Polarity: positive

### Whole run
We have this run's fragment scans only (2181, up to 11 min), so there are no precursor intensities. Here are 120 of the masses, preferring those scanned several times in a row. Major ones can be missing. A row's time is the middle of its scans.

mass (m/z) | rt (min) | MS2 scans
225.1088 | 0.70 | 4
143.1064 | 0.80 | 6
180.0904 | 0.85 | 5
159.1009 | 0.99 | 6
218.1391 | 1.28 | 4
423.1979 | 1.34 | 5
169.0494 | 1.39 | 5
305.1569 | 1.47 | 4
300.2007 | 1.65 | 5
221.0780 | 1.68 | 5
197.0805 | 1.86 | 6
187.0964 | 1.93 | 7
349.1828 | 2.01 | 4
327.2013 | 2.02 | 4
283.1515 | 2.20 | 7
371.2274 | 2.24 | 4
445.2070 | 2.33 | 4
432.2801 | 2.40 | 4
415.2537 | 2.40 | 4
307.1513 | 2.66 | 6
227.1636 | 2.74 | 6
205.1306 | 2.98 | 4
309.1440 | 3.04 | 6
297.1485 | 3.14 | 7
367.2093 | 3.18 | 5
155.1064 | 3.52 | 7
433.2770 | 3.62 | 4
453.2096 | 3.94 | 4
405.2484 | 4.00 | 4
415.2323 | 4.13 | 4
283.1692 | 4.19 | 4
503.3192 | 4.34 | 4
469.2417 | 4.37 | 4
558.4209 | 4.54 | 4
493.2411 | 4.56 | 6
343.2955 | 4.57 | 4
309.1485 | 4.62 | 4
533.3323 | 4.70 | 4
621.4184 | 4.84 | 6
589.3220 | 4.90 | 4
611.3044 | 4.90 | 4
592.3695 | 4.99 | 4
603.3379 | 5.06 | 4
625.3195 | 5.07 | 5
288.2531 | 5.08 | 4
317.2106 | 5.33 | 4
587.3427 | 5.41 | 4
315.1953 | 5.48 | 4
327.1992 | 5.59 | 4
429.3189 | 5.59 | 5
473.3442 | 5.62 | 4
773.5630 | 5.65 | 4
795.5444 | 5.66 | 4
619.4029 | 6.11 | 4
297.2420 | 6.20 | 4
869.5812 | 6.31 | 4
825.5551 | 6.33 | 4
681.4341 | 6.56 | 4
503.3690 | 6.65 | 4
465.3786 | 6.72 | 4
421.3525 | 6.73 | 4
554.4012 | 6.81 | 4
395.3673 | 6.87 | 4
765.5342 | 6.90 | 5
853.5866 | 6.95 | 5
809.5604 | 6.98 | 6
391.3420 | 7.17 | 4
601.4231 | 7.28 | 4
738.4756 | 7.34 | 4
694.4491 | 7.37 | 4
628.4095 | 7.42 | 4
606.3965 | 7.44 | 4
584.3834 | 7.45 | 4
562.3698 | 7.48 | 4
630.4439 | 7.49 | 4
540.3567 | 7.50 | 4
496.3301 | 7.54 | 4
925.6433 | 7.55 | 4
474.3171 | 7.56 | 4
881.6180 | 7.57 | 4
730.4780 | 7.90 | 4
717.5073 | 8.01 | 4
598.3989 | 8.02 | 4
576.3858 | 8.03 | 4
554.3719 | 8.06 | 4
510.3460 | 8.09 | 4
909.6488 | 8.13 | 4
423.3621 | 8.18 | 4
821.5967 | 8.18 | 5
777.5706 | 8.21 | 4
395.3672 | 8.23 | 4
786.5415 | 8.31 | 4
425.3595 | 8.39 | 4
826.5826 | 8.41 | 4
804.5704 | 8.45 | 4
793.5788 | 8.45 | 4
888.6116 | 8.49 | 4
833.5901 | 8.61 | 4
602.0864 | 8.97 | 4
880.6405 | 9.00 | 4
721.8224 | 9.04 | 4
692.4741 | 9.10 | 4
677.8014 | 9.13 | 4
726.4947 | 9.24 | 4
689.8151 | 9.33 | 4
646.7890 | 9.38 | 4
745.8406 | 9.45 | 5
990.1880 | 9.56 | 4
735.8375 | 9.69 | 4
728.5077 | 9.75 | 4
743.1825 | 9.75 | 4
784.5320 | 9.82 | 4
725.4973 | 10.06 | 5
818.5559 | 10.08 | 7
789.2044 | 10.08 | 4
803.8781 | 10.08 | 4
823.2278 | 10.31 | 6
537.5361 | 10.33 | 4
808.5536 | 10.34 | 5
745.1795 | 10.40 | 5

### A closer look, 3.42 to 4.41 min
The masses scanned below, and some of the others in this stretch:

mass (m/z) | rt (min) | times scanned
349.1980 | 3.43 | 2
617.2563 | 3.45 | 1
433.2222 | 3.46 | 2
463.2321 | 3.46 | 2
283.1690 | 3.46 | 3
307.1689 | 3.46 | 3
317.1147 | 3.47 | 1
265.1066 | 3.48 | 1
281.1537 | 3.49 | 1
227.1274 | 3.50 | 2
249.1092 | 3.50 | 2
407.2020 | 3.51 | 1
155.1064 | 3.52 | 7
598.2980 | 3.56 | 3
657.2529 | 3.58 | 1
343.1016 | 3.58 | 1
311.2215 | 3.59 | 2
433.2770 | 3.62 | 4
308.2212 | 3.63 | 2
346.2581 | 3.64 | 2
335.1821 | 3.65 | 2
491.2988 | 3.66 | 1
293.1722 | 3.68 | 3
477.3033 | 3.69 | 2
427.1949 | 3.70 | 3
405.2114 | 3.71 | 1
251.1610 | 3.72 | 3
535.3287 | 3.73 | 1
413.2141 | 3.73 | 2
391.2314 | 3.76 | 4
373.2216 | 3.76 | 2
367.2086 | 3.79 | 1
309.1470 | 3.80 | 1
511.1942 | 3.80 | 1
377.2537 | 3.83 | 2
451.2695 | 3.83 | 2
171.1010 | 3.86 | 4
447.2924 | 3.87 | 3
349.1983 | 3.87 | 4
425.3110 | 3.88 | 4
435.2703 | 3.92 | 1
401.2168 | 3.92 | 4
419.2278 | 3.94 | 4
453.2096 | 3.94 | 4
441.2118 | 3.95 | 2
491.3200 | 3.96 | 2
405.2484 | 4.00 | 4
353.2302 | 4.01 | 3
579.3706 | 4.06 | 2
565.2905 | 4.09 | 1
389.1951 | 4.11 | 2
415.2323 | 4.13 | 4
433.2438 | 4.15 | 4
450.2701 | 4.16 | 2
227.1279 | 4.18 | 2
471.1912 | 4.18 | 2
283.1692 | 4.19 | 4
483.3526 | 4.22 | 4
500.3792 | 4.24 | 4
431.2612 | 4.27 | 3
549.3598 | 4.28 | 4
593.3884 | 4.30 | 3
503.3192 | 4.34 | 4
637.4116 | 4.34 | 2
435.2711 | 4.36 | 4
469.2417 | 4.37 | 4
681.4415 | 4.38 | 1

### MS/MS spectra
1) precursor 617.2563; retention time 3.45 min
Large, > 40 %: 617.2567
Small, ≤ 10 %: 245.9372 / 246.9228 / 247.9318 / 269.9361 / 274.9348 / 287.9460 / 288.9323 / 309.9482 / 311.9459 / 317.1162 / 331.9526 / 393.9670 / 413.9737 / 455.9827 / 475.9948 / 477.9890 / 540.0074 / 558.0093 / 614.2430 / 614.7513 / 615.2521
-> Tentative composition C30H42NaO12+. A better scan would help confirm this.

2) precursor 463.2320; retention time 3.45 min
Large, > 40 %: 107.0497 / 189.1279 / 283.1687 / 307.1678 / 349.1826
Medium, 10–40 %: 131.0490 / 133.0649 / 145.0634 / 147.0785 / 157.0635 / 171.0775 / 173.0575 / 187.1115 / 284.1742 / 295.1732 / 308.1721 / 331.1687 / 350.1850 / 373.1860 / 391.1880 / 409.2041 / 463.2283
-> Ion C25H35O8+, likely [M+H]+ of C25H34O8; structure open.

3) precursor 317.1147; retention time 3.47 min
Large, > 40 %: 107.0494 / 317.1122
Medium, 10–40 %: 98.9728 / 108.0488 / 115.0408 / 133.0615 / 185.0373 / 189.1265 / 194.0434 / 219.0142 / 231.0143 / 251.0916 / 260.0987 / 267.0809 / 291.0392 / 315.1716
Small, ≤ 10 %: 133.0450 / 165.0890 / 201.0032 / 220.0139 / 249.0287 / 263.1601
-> Small ions: 107.0494 C7H7O+. Formula: undetermined. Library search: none.

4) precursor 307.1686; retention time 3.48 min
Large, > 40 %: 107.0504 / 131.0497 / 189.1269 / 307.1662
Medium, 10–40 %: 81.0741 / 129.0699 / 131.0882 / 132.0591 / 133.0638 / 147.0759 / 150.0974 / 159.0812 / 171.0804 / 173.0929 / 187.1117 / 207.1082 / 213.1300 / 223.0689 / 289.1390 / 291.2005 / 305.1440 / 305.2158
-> Small ions: 147.0759 C5H11N2O3+, 129.0699 C10H9+. Formula: undetermined. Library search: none.

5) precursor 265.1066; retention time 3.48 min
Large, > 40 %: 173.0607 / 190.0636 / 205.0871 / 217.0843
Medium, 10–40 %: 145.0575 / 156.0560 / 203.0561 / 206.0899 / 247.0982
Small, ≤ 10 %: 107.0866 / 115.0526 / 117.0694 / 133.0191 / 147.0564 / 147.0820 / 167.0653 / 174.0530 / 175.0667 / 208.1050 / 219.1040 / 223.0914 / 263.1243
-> Tentative composition C14H17O5+.

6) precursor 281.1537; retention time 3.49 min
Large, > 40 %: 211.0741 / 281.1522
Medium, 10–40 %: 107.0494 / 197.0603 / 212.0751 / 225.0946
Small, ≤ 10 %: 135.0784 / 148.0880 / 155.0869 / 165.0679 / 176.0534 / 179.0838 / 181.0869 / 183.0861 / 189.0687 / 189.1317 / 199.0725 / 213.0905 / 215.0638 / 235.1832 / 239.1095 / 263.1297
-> Composition C19H21O2+; not identified further.

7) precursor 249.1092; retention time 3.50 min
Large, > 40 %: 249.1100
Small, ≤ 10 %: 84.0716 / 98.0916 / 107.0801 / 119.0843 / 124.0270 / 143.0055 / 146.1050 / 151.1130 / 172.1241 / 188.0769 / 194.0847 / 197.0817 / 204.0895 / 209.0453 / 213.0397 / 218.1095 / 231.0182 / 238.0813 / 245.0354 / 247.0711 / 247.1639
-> Tentative composition C12H18NaO4+. A better scan would help confirm this.

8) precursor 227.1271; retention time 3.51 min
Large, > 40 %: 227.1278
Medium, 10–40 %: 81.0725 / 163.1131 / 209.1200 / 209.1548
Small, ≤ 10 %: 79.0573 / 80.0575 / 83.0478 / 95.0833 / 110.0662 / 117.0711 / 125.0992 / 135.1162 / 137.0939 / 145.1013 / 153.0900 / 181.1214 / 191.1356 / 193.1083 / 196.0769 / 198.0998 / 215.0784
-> Composition C12H19O4+; not identified further. A better scan would help confirm this.

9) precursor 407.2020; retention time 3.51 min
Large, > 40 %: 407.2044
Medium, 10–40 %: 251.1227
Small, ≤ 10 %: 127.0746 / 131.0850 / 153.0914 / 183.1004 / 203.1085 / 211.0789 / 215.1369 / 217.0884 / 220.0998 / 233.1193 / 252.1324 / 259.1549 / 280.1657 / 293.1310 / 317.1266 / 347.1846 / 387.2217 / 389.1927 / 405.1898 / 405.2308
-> Small ions: 153.0914 C9H13O2+, 131.0850 C10H11+. Formula: undetermined. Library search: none.

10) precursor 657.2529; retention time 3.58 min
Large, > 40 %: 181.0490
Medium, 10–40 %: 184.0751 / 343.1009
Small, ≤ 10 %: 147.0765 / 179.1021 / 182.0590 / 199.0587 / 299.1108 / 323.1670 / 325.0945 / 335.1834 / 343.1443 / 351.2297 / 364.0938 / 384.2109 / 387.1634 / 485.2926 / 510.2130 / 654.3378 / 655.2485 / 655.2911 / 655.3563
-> Tentative composition C34H41O13+. A better scan would help confirm this.
Fragment ions: 181.0490 C9H9O4+ | 299.1108 C14H19O7+ | 343.1009 C15H19O9+ | 351.2297 C24H31O2+

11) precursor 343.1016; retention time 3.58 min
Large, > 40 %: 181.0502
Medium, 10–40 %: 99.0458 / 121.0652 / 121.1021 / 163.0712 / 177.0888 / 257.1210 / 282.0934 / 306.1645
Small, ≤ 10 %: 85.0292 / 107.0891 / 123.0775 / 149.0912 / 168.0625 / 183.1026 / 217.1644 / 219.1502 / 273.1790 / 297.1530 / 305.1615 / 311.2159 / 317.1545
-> Tentative composition C15H19O9+. A better scan would help confirm this.
Fragment ions: 85.0292 C4H5O2+ | 121.0652 C8H9O+ | 181.0502 C9H9O4+

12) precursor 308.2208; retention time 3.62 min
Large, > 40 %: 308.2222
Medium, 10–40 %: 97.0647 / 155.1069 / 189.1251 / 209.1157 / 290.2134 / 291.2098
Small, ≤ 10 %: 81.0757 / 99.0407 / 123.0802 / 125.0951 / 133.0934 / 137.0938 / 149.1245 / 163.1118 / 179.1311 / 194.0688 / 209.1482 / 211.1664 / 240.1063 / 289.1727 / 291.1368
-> Composition C18H30NO3+; not identified further. A better scan would help confirm this.

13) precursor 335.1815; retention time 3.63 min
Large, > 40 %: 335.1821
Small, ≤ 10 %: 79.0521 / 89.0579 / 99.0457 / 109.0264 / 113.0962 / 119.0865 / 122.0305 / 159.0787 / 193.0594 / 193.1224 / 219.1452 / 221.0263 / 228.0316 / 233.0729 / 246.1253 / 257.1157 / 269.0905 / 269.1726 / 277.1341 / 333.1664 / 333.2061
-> Tentative composition C17H28NaO5+. A better scan would help confirm this.

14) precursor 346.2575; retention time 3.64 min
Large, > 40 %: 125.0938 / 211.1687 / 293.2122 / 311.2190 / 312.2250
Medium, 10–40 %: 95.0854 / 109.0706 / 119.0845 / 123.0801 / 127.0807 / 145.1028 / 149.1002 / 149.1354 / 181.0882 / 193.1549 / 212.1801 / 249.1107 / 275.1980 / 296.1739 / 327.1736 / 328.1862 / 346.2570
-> Composition C18H36NO5+; not identified further. A better scan would help confirm this. Some main peaks are unassigned, so the spectrum may be mixed.

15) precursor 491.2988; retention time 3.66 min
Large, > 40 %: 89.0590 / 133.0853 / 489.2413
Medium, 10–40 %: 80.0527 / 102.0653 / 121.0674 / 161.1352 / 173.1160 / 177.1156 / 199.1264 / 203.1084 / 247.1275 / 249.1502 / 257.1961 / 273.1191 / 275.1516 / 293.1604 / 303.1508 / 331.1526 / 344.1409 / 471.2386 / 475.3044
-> Tentative composition C28H43O7+. A better scan would help confirm this.

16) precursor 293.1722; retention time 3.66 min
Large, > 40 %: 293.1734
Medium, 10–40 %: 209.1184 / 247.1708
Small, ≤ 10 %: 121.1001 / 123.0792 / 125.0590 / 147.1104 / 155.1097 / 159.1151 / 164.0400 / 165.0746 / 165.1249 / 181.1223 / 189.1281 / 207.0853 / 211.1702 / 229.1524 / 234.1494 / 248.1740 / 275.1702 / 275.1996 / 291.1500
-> Tentative composition C15H26NaO4+. A better scan would help confirm this.

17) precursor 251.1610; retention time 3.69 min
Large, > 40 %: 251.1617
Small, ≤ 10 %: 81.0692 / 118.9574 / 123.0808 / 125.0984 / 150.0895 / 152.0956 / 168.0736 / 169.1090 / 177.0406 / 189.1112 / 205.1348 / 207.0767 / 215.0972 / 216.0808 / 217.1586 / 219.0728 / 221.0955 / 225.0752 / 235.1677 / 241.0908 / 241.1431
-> Tentative composition C13H24NaO3+. A better scan would help confirm this.

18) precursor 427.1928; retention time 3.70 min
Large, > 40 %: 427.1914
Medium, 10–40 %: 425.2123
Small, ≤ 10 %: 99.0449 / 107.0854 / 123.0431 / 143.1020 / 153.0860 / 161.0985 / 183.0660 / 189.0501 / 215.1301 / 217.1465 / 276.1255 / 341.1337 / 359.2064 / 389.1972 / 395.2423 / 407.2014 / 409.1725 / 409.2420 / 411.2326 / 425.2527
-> Tentative composition C19H32NaO9+. Another ion of the same compound would help confirm this.

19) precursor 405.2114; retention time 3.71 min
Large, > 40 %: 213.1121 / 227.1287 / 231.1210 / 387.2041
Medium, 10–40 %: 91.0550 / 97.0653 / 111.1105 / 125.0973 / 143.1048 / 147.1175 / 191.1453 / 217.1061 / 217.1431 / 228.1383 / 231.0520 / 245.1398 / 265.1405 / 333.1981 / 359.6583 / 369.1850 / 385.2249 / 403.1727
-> Composition C19H33O9+; not identified further. A better scan would help confirm this.

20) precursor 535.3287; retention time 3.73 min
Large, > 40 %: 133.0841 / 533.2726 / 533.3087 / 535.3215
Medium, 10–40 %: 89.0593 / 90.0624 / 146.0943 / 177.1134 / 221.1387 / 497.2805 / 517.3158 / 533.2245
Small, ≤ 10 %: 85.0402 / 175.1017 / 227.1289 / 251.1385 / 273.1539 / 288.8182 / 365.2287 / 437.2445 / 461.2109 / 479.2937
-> Neutral losses: H2O to 517.3158. Small ions: 89.0593 C4H9O2+, 85.0402 C3H5N2O+. Formula: undetermined. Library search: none.

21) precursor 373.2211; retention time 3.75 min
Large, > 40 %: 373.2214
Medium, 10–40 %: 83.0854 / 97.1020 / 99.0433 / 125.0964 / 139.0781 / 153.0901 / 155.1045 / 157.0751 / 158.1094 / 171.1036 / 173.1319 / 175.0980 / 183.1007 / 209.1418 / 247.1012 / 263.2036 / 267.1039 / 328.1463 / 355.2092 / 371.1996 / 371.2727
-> Tentative composition C19H33O7+. A better scan would help confirm this.

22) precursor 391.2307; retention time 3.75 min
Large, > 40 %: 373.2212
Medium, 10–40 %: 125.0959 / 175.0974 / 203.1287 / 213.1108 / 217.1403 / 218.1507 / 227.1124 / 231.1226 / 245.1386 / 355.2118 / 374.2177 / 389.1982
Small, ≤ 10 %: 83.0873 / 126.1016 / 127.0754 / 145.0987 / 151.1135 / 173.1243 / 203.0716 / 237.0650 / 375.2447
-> Tentative composition C19H35O8+.
Fragment ions: 125.0959 C8H13O+ | 127.0754 C7H11O2+ | 213.1108 C11H17O4+ | 227.1124 C8H19O7+ | 231.1226 C11H19O5+ | 245.1386 C12H21O5+ | 355.2118 C19H31O6+ loss of 2 H2O | 373.2212 C19H33O7+ loss of H2O

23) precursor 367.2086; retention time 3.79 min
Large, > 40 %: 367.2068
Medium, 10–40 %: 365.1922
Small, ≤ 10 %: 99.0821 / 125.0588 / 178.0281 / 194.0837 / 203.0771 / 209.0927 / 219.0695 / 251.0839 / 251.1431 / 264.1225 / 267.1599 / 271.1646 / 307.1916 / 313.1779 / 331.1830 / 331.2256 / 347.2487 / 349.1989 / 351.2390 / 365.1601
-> Tentative composition C18H32NaO6+.

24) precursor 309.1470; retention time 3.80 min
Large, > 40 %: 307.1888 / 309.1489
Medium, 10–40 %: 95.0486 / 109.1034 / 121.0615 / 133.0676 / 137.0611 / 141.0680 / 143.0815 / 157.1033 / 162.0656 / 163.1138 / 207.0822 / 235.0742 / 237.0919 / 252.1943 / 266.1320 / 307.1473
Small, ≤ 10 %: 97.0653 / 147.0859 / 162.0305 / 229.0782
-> Tentative composition C20H21O3+. A better scan would help confirm this.

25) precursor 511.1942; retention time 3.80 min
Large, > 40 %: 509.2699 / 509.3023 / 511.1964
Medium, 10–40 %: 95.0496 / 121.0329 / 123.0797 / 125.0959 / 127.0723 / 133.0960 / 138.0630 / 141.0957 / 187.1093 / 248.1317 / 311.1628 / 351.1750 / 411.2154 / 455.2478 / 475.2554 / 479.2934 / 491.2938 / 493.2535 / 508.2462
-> Small ions: 125.0959 C8H13O+, 95.0496 C6H7O+. Formula: undetermined. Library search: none.

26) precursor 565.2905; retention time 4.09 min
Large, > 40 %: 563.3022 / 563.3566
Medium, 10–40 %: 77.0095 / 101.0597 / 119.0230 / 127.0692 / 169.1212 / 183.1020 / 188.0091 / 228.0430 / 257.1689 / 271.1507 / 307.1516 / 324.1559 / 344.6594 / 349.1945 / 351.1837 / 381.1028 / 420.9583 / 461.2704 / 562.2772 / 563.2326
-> Small ions: 101.0597 C5H9O2+. Formula: undetermined. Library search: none.

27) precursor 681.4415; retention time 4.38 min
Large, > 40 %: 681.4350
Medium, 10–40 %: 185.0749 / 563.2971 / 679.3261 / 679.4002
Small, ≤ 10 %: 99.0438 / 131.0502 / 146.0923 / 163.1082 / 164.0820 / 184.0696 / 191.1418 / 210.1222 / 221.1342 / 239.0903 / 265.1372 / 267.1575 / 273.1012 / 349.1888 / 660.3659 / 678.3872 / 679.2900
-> Small ions: 146.0923 C5H12N3O2+, 99.0438 C5H7O2+. Formula: undetermined. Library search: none.

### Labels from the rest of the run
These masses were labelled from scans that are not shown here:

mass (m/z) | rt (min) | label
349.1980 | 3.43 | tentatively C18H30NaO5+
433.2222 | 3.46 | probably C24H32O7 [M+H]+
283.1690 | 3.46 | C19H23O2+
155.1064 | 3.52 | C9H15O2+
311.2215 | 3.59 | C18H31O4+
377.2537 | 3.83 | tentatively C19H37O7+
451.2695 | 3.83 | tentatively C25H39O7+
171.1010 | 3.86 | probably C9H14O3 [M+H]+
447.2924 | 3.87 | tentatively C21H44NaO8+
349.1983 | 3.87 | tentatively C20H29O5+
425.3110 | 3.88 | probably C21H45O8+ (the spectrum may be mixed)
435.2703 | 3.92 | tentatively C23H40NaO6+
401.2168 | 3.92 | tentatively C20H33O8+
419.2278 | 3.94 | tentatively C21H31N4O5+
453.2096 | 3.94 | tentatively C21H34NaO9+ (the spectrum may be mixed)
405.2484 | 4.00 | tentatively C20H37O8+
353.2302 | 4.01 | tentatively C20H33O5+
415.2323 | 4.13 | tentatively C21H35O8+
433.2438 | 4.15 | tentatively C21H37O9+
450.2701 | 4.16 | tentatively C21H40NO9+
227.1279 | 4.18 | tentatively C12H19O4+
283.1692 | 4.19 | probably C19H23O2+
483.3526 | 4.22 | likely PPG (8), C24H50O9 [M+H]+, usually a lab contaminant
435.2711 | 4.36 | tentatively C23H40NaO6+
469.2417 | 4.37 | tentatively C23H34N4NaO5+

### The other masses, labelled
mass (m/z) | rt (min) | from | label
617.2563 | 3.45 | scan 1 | tentatively C30H42NaO12+
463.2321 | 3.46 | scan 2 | probably C25H34O8 [M+H]+
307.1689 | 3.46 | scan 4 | no label
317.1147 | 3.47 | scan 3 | no label
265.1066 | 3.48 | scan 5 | tentatively C14H17O5+
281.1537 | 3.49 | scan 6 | probably C19H21O2+
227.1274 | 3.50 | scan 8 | probably C12H19O4+
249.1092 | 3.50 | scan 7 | tentatively C12H18NaO4+
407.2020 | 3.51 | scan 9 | no label
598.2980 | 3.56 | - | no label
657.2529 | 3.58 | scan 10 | tentatively C34H41O13+
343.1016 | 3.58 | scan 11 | tentatively C15H19O9+
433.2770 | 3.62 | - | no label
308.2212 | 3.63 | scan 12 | probably C18H30NO3+
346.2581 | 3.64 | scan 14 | probably C18H36NO5+ (the spectrum may be mixed)
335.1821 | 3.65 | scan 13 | tentatively C17H28NaO5+
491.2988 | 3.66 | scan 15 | tentatively C28H43O7+
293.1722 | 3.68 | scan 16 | tentatively C15H26NaO4+
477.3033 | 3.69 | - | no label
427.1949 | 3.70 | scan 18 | tentatively C19H32NaO9+
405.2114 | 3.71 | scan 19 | probably C19H33O9+
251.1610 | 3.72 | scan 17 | tentatively C13H24NaO3+
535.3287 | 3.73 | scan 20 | no label
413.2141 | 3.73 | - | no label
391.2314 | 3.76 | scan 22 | tentatively C19H35O8+
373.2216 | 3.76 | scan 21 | tentatively C19H33O7+
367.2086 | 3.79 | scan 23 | tentatively C18H32NaO6+
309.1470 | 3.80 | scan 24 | tentatively C20H21O3+
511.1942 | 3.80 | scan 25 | no label
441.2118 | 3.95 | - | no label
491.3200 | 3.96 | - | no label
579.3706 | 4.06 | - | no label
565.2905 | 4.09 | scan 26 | no label
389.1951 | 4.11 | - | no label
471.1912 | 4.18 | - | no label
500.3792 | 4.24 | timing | probably [M+NH4]+ of the molecule that gives 483.3526 (likely PPG (8)), usually a lab contaminant
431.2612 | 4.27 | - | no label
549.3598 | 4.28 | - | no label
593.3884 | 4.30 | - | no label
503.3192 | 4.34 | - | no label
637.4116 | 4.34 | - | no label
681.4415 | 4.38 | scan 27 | no label

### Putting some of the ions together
- At 4.22 min, 2 masses probably come from one molecule, likely PPG (8) (C24H50O9), usually a lab contaminant: 483.3526 [M+H]+ and 500.3792 [M+NH4]+.